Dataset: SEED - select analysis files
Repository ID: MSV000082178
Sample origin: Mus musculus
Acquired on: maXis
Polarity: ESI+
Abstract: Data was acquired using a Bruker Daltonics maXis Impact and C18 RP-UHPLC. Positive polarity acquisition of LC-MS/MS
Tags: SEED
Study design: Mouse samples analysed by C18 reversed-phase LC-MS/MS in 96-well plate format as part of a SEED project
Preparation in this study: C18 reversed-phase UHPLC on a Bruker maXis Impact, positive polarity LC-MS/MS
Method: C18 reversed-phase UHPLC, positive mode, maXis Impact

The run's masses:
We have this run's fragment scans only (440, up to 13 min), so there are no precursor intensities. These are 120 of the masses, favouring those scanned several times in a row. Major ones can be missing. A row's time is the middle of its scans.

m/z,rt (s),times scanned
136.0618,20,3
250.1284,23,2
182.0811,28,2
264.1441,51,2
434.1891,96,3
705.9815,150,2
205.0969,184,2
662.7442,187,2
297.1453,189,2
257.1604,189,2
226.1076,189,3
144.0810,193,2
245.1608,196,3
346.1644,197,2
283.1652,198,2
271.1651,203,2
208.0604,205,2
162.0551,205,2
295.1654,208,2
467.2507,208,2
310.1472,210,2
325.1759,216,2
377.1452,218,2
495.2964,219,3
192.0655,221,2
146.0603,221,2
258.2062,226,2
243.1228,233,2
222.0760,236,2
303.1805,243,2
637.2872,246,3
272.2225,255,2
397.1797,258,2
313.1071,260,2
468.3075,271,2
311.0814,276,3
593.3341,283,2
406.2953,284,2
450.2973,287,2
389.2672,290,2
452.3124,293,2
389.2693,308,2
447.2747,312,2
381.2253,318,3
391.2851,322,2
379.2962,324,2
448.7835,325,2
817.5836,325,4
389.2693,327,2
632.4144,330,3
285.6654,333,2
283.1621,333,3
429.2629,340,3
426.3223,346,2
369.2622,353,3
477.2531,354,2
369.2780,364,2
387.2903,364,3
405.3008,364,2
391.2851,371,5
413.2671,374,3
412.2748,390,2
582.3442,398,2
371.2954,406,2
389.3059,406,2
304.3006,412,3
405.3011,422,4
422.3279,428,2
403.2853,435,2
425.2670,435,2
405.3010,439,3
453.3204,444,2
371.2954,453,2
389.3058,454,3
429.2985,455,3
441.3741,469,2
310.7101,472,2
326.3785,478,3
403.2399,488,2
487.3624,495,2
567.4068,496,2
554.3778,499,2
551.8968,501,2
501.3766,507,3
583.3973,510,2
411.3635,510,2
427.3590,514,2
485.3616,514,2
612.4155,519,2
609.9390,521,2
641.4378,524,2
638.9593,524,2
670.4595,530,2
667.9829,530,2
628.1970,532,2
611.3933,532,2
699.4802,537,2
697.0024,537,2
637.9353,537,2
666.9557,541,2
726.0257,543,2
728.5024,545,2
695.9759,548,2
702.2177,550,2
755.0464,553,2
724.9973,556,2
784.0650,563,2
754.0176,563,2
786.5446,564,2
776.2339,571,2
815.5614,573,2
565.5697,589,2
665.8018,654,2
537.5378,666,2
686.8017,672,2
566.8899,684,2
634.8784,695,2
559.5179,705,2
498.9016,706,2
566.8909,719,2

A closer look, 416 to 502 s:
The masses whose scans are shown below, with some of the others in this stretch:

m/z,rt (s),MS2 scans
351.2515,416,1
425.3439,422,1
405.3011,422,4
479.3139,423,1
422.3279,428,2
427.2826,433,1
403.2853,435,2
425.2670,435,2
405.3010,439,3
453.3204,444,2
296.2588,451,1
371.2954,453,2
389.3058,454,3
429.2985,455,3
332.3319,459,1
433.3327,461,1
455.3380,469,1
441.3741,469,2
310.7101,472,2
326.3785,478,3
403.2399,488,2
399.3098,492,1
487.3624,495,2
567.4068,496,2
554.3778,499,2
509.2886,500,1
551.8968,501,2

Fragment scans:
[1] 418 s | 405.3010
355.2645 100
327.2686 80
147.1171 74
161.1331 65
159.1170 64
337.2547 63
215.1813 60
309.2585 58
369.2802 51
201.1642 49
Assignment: C25H40O4, [M+H]+: methyl (3alpha)-3-hydroxy-12-oxocholan-24-oate or an isomer (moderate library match). COC(=O)CCC(C)C1CCC2C3CCC4CC(O)CCC4(C)C3CC(=O)C12C. Class: Steroids and steroid derivatives.
Annotated peaks:
- 147.1171 = C11H15+
- 159.1170 = C12H15+
- 161.1331 = C12H17+
- 201.1642 = C15H21+
- 309.2585 = C23H33+
- 327.2686 = C23H35O+ loss of C2H6O3
- 355.2645 = C24H35O2+
- 369.2802 = C25H37O2+ loss of 2 H2O

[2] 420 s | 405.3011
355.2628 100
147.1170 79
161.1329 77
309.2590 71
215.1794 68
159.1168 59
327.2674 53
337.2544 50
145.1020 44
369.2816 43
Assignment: Formula C25H40O4, ion [M+H]+. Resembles methyl (3alpha)-3-hydroxy-12-oxocholan-24-oate (COC(=O)CCC(C)C1CCC2C3CCC4CC(O)CCC4(C)C3CC(=O)C12C) but not peak for peak; possibly an isomer. Belongs to Steroids and steroid derivatives.
Annotated peaks:
- 145.1020 = C11H13+
- 147.1170 = C11H15+
- 159.1168 = C12H15+
- 161.1329 = C12H17+
- 215.1794 = C16H23+
- 309.2590 = C23H33+
- 337.2544 = C24H33O+
- 355.2628 = C24H35O2+

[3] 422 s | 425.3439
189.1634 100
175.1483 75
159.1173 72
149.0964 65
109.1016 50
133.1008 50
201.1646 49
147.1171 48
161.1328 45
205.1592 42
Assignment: Composition C29H45O2+; not identified further.
Annotated peaks:
- 109.1016 = C8H13+
- 133.1008 = C10H13+
- 147.1171 = C11H15+
- 149.0964 = C10H13O+
- 159.1173 = C12H15+
- 161.1328 = C12H17+
- 175.1483 = C13H19+
- 189.1634 = C14H21+
- 201.1646 = C15H21+
- 205.1592 = C14H21O+

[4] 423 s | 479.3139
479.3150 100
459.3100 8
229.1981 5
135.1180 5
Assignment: Composition C29H44NaO4+; not identified further. Another ion of the same compound would help confirm this.

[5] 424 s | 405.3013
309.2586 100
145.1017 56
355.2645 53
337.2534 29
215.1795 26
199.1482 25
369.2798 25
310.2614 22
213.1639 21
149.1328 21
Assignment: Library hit: methyl (3alpha)-3-hydroxy-12-oxocholan-24-oate; C25H40O4; [M+H]+; O=C1CC2C(CCC3CC(O)CCC32C)C2CCC(C(C)CCC(=O)OC)C12C. (Steroids and steroid derivatives).
Annotated peaks:
- 145.1017 = C11H13+
- 149.1328 = C11H17+
- 199.1482 = C15H19+
- 213.1639 = C16H21+
- 215.1795 = C16H23+
- 309.2586 = C23H33+
- 337.2534 = C24H33O+
- 355.2645 = C24H35O2+
- 369.2798 = C25H37O2+ loss of 2 H2O

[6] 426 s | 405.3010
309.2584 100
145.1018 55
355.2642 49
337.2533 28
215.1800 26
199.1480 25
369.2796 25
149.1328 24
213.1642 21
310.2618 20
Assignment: Level 2: methyl (3alpha)-3-hydroxy-12-oxocholan-24-oate | C25H40O4 | [M+H]+ | COC(=O)CCC(C)C1CCC2C3CCC4CC(O)CCC4(C)C3CC(=O)C12C Stereochemistry is not determined.
Annotated peaks:
- 145.1018 = C11H13+
- 149.1328 = C11H17+
- 199.1480 = C15H19+
- 213.1642 = C16H21+
- 215.1800 = C16H23+
- 309.2584 = C23H33+
- 337.2533 = C24H33O+
- 355.2642 = C24H35O2+
- 369.2796 = C25H37O2+ loss of 2 H2O

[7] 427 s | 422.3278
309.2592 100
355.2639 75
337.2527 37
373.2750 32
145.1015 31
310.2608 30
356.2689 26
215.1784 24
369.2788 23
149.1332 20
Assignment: [M+NH4]+ of C25H40O4; probably methyl (3alpha)-3-hydroxy-12-oxocholan-24-oate, COC(=O)CCC(C)C1CCC2C3CCC4CC(O)CCC4(C)C3CC(=O)C12C or a near isomer. Class: Steroids and steroid derivatives.
Chance of each structure for C25H40O4 [M+NH4]+:
- methyl (3alpha)-3-hydroxy-12-oxocholan-24-oate, COC(=O)CCC(C)C1CCC2C3CCC4CC(O)CCC4(C)C3CC(=O)C12C: 35%
- COC1CCC2(C)C(CCC3C2CC(=O)C2(C)C(C(C)CCC(=O)O)CCC32)C1: 9%
- COC(=O)CCC(C)C1CCC2C3CCC4CCCCC4(C)C3C(O)C(=O)C12C: 3%
- not listed: 53%
Annotated peaks:
- 145.1015 = C11H13+
- 149.1332 = C11H17+
- 309.2592 = C23H33+
- 337.2527 = C24H33O+
- 355.2639 = C24H35O2+
- 369.2788 = C25H37O2+ loss of 2 H2O + NH3
- 373.2750 = C24H37O3+

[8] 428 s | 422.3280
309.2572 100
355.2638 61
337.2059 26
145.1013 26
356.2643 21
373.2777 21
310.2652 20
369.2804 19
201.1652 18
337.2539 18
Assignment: [M+NH4]+ of C25H40O4; probably methyl (3alpha)-3-hydroxy-12-oxocholan-24-oate, COC(=O)CCC(C)C1CCC2C3CCC4CC(O)CCC4(C)C3CC(=O)C12C or a near isomer. Class: Steroids and steroid derivatives.
Chance of each structure for C25H40O4 [M+NH4]+:
- methyl (3alpha)-3-hydroxy-12-oxocholan-24-oate, COC(=O)CCC(C)C1CCC2C3CCC4CC(O)CCC4(C)C3CC(=O)C12C: 34%
- COC1CCC2(C)C(CCC3C2CC(=O)C2(C)C(C(C)CCC(=O)O)CCC32)C1: 9%
- COC(=O)CCC(C)C1CCC2C3CCC4CCCCC4(C)C3C(O)C(=O)C12C: 3%
- not listed: 54%
Annotated peaks:
- 145.1013 = C11H13+
- 309.2572 = C23H33+
- 310.2652 = C23H34+•
- 337.2539 = C24H33O+
- 355.2638 = C24H35O2+
- 369.2804 = C25H37O2+ loss of 2 H2O + NH3

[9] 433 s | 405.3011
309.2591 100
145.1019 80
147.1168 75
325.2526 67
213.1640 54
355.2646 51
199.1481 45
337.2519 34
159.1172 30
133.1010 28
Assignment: [M+H]+ of C25H40O4. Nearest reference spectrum methyl (3alpha)-3-hydroxy-12-oxocholan-24-oate, COC(=O)CCC(C)C1CCC2C3CCC4CC(O)CCC4(C)C3CC(=O)C12C; the fit is partial, so an isomer is as likely.
Annotated peaks:
- 133.1010 = C10H13+
- 145.1019 = C11H13+
- 147.1168 = C11H15+
- 159.1172 = C12H15+
- 199.1481 = C15H19+
- 213.1640 = C16H21+
- 309.2591 = C23H33+
- 337.2519 = C24H33O+
- 355.2646 = C24H35O2+

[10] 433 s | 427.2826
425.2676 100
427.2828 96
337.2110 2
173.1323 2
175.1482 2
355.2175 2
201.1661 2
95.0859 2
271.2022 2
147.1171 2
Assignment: Composition C25H40NaO4+; not identified further. Another ion of the same compound would help confirm this.

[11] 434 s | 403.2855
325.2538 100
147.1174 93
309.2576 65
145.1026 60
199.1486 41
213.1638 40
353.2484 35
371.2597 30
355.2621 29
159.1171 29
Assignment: Level 3: related to the [M+H]+ ion of methyl (3alpha)-3-hydroxy-12-oxocholan-24-oate, COC(=O)CCC(C)C1CCC2C3CCC4CC(O)CCC4(C)C3CC(=O)C12C, with -H2 (-2.0157 Da). Likely C25H38O4, observed as [M+H]+. Treat the relationship as a lead only.
Annotated peaks:
- 147.1174 = C11H15+
- 159.1171 = C12H15+
- 199.1486 = C15H19+
- 213.1638 = C16H21+
- 309.2576 = C23H33+ loss of C2H6O4
- 325.2538 = C23H33O+ loss of C2H6O3
- 353.2484 = C24H33O2+
- 371.2597 = C24H35O3+ loss of CH4O

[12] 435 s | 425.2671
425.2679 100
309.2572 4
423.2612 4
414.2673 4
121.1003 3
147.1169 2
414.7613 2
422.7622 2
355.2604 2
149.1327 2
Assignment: Appears at about the same time as scan 11, and together they fit one molecule, C25H38O4, as [M+H]+ there and [M+Na]+ here. That would make the ion C25H38NaO4+.

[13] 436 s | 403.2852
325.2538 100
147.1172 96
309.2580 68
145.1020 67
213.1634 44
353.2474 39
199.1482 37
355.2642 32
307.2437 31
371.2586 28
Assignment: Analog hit: methyl (3alpha)-3-hydroxy-12-oxocholan-24-oate | COC(=O)CCC(C)C1CCC2C3CCC4CC(O)CCC4(C)C3CC(=O)C12C | [M+H]+ | delta -2.0157 | -H2. That gives C25H38O4 ([M+H]+). Treat the relationship as a lead only.
Annotated peaks:
- 145.1020 = C11H13+
- 147.1172 = C11H15+
- 199.1482 = C15H19+
- 213.1634 = C16H21+
- 307.2437 = C23H31+
- 309.2580 = C23H33+ loss of C2H6O4
- 325.2538 = C23H33O+ loss of C2H6O3
- 353.2474 = C24H33O2+
- 355.2642 = C24H35O2+ loss of CH4O2
- 371.2586 = C24H35O3+ loss of CH4O

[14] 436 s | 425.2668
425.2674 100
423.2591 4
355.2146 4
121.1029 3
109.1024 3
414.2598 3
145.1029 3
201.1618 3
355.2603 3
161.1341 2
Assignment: Comes out with scan 11, and the two masses fit one molecule, C25H38O4, as [M+H]+ there and [M+Na]+ here. So this ion is probably C25H38NaO4+.

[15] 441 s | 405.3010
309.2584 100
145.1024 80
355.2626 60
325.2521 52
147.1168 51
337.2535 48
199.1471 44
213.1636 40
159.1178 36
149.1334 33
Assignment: Tentatively methyl (3alpha)-3-hydroxy-12-oxocholan-24-oate, COC(=O)CCC(C)C1CCC2C3CCC4CC(O)CCC4(C)C3CC(=O)C12C (C25H40O4, [M+H]+). Class: Steroids and steroid derivatives.
Chance of each structure for C25H40O4 [M+H]+:
- methyl (3alpha)-3-hydroxy-12-oxocholan-24-oate, COC(=O)CCC(C)C1CCC2C3CCC4CC(O)CCC4(C)C3CC(=O)C12C: 51%
- COC1CCC2(C)C(CCC3C2CC(=O)C2(C)C(C(C)CCC(=O)O)CCC32)C1: 9%
- COC(=O)CCC(C)C1CCC2C3CCC4CCCCC4(C)C3C(O)C(=O)C12C: 8%
- COC(=O)CCC(C)C1CCC2C3C(=O)CC4CC(O)CCC4(C)C3CCC12C: 4%
- not listed: 28%
Annotated peaks:
- 145.1024 = C11H13+
- 147.1168 = C11H15+
- 149.1334 = C11H17+
- 159.1178 = C12H15+
- 213.1636 = C16H21+
- 309.2584 = C23H33+
- 325.2521 = C23H33O+
- 337.2535 = C24H33O+
- 355.2626 = C24H35O2+

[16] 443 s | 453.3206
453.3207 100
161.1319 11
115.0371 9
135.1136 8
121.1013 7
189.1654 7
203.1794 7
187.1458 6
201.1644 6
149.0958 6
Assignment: Tentatively Sorbitan stearate, CCCCCCCCCCCCCCCCCC(=O)OCC(O)C1OCC(O)C1O or a related isomer (C24H46O6, [M+Na]+). This scan alone may not settle the call.
Annotated peaks:
- 115.0371 = C3H8NaO3+
- 121.1013 = C9H13+
- 149.0958 = C10H13O+
- 161.1319 = C12H17+
- 201.1644 = C15H21+
- 203.1794 = C15H23+
- 453.3207 = C24H46NaO6+ (precursor)

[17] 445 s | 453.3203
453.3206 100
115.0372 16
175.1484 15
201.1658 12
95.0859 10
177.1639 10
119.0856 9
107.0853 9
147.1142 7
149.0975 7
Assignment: Likely formula C24H46O6 ([M+Na]+, ion C24H46NaO6+). This scan alone may not settle the call.
Annotated peaks:
- 95.0859 = C7H11+
- 107.0853 = C8H11+
- 115.0372 = C3H8NaO3+
- 119.0856 = C9H11+
- 175.1484 = C13H19+
- 177.1639 = C13H21+
- 453.3206 = C24H46NaO6+ (precursor)

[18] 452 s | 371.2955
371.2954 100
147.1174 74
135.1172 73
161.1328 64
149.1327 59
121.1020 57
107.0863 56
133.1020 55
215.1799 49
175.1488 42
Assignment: Composition C25H39O2+; not identified further. Class: Steroids and steroid derivatives.
Annotated peaks:
- 107.0863 = C8H11+
- 121.1020 = C9H13+
- 133.1020 = C10H13+
- 135.1172 = C10H15+
- 147.1174 = C11H15+
- 149.1327 = C11H17+
- 161.1328 = C12H17+
- 175.1488 = C13H19+
- 215.1799 = C16H23+
- 371.2954 = C25H39O2+ (precursor)

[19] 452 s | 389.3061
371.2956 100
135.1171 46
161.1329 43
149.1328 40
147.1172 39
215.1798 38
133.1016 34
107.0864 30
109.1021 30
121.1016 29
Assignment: Composition C25H41O3+; not identified further. Class: Steroids and steroid derivatives.
Chance of each structure for C25H42O4 [M+H-H2O]+:
- Methyl Deoxycholate, COC(=O)CCC(C)C1CCC2C3CCC4CC(O)CCC4(C)C3CC(O)C12C: 23%
- COC1CCC2(C)C(CCC3C2CC(O)C2(C)C(C(C)CCC(=O)O)CCC32)C1: 3%
- not listed: 74%
Annotated peaks:
- 107.0864 = C8H11+
- 109.1021 = C8H13+
- 121.1016 = C9H13+
- 133.1016 = C10H13+
- 135.1171 = C10H15+
- 147.1172 = C11H15+
- 149.1328 = C11H17+
- 161.1329 = C12H17+
- 215.1798 = C16H23+
- 371.2956 = C25H39O2+ loss of H2O

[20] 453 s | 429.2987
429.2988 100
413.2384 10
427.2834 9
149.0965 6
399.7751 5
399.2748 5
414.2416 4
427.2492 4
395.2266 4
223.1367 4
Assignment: Tentative composition C25H42NaO4+. This scan alone may not settle the call.

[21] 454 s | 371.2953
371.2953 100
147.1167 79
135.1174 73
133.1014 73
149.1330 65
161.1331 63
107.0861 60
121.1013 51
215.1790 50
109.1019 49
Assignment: Composition C25H39O2+; not identified further. Class: Steroids and steroid derivatives.
Annotated peaks:
- 107.0861 = C8H11+
- 109.1019 = C8H13+
- 121.1013 = C9H13+
- 133.1014 = C10H13+
- 135.1174 = C10H15+
- 147.1167 = C11H15+
- 149.1330 = C11H17+
- 161.1331 = C12H17+
- 215.1790 = C16H23+
- 371.2953 = C25H39O2+ (precursor)

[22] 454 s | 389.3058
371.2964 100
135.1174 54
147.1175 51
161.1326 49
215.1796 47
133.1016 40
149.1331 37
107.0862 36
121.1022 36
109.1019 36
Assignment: Composition C25H41O3+; not identified further. Class: Steroids and steroid derivatives.
Chance of each structure for C25H42O4 [M+H-H2O]+:
- Methyl Deoxycholate, COC(=O)CCC(C)C1CCC2C3CCC4CC(O)CCC4(C)C3CC(O)C12C: 23%
- COC1CCC2(C)C(CCC3C2CC(O)C2(C)C(C(C)CCC(=O)O)CCC32)C1: 3%
- not listed: 74%
Annotated peaks:
- 107.0862 = C8H11+
- 109.1019 = C8H13+
- 121.1022 = C9H13+
- 133.1016 = C10H13+
- 135.1174 = C10H15+
- 147.1175 = C11H15+
- 149.1331 = C11H17+
- 161.1326 = C12H17+
- 215.1796 = C16H23+
- 371.2964 = C25H39O2+ loss of H2O

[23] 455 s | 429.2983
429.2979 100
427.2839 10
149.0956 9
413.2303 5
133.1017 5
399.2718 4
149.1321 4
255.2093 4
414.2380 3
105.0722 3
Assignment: Tentative composition C25H42NaO4+.

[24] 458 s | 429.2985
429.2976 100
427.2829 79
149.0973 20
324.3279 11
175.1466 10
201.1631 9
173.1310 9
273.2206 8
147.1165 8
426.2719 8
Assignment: Tentative composition C25H42NaO4+.

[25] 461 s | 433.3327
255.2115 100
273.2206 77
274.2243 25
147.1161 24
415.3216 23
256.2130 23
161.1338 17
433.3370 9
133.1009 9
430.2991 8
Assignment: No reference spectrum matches. Ranked ion formulas (unconfirmed): C27H45O4+, score 0.94. If C27H45O4+: fragments: 415.3216 C27H43O3+, 273.2206 C19H29O+, 255.2115 C19H27+, 133.1009 C10H13+. Neutral losses: H2O to 415.3216.

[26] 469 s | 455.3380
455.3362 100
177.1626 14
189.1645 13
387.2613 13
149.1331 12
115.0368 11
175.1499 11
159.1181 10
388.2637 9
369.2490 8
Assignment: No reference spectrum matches. No confident formula. Fragments with one fitting formula: 149.1331 C11H17+.

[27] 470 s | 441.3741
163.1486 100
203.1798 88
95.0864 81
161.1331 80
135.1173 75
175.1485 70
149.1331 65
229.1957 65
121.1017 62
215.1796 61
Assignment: C30H48O2, seen as [M+H]+. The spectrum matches Soyaspongenol C, CC1(C)C=CC2(C)CCC3(C)C(=CCC4C5(C)CCC(O)C(C)(CO)C5CCC43C)C2C1 (MSI level 2). A positional isomer or stereoisomer could give the same spectrum. Belongs to Lipids and lipid-like molecules > Prenol lipids.
Annotated peaks:
- 95.0864 = C7H11+
- 121.1017 = C9H13+
- 135.1173 = C10H15+
- 149.1331 = C11H17+
- 161.1331 = C12H17+
- 163.1486 = C12H19+
- 175.1485 = C13H19+
- 203.1798 = C15H23+
- 215.1796 = C16H23+
- 229.1957 = C17H25+

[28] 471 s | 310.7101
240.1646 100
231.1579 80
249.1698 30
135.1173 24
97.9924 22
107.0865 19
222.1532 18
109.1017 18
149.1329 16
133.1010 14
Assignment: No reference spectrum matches. No confident formula. Fragments with one fitting formula: 109.1017 C8H13+.

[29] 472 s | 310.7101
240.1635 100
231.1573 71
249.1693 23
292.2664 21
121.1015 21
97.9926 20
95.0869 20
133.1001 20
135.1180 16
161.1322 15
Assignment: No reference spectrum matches. No confident formula.

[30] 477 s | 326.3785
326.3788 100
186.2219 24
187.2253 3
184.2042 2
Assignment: [M]+ of C22H48N: Didecyl-dimethylammonium, CCCCCCCCCC[N+](C)(C)CCCCCCCCCC, or an isomer much like it.
Annotated peaks:
- 186.2219 = C12H28N+
- 326.3788 = C22H48N+ (precursor)

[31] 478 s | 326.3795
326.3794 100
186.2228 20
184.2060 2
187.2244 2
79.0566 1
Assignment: [M]+ of C22H48N: Didecyl-dimethylammonium, CCCCCCCCCC[N+](C)(C)CCCCCCCCCC, or an isomer much like it. Class: Organonitrogen compounds.
Annotated peaks:
- 184.2060 = C12H26N+
- 186.2228 = C12H28N+
- 326.3794 = C22H48N+ (precursor)

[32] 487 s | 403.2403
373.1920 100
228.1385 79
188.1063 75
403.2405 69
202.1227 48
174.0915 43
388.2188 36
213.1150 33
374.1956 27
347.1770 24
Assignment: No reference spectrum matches. No confident formula. Neutral losses: C4H8 to 347.1770.

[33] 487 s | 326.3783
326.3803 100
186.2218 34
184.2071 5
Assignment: [M]+ of C22H48N; probably Didecyl-dimethylammonium, CCCCCCCCCC[N+](C)(C)CCCCCCCCCC or a near isomer. Class: Organonitrogen compounds. This scan alone may not settle the call.
Annotated peaks:
- 184.2071 = C12H26N+
- 186.2218 = C12H28N+
- 326.3803 = C22H48N+ (precursor)

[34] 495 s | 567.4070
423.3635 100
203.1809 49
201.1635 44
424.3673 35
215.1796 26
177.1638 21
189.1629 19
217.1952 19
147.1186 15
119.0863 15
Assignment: Tentative composition C36H55O5+.
Chance of each structure for C36H56O6 [M+H-H2O]+:
- CC1=C(O)C(=O)CC(OC2CC(C)(C)CC3C4=CCC5C6(C)CCC(O)C(C)(CO)C6CCC5(C)C4(C)CCC23C)O1: 14%
- not listed: 86%
Annotated peaks:
- 119.0863 = C9H11+
- 177.1638 = C13H21+
- 201.1635 = C15H21+
- 215.1796 = C16H23+
- 217.1952 = C16H25+
- 423.3635 = C30H47O+

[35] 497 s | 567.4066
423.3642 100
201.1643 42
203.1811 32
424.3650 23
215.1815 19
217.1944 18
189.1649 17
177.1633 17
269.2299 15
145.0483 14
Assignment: Tentative composition C36H55O5+. This spectrum alone may not be enough to confirm it.
Annotated peaks:
- 177.1633 = C13H21+
- 189.1649 = C14H21+
- 201.1643 = C15H21+
- 423.3642 = C30H47O+

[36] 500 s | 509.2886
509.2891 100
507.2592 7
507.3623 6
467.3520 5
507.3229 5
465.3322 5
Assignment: Composition C29H42NaO6+; not identified further. Another ion of the same compound would help confirm this.

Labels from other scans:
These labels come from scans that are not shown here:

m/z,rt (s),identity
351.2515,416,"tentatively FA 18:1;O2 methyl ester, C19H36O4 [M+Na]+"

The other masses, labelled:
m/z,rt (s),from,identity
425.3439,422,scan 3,C29H45O2+
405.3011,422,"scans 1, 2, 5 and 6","putatively methyl (3alpha)-3-hydroxy-12-oxocholan-24-oate, C25H40O4 [M+H]+"
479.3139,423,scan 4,probably C29H44NaO4+
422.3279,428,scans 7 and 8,"likely methyl (3alpha)-3-hydroxy-12-oxocholan-24-oate or an isomer, C25H40O4 [M+NH4]+"
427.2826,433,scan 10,probably C25H40NaO4+
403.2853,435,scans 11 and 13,probably C25H38O4 [M+H]+
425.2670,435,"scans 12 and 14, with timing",probably [M+Na]+ of the molecule that gives 403.2853 (C25H38O4)
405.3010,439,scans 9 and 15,"tentatively methyl (3alpha)-3-hydroxy-12-oxocholan-24-oate or an isomer, C25H40O4 [M+H]+"
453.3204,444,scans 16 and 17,"tentatively Sorbitan stearate or an isomer, C24H46O6 [M+Na]+, usually a lab contaminant"
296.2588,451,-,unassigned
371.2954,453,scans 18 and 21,C25H39O2+
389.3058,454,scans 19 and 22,C25H41O3+
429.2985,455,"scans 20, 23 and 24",tentatively C25H42NaO4+
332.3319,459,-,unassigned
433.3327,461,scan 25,unassigned
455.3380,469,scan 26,unassigned
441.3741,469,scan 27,"putatively Soyaspongenol C, C30H48O2 [M+H]+"
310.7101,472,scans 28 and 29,unassigned
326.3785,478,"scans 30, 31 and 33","Didecyl-dimethylammonium or an isomer, C22H48N [M]+, usually a lab contaminant"
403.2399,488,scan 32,unassigned
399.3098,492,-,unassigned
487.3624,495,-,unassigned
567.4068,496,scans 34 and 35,tentatively C36H55O5+
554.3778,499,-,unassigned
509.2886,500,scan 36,probably C29H42NaO6+
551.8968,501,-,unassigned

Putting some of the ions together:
- At 435 s, 2 masses probably come from one molecule, C25H38O4: 403.2853 [M+H]+ and 425.2670 [M+Na]+.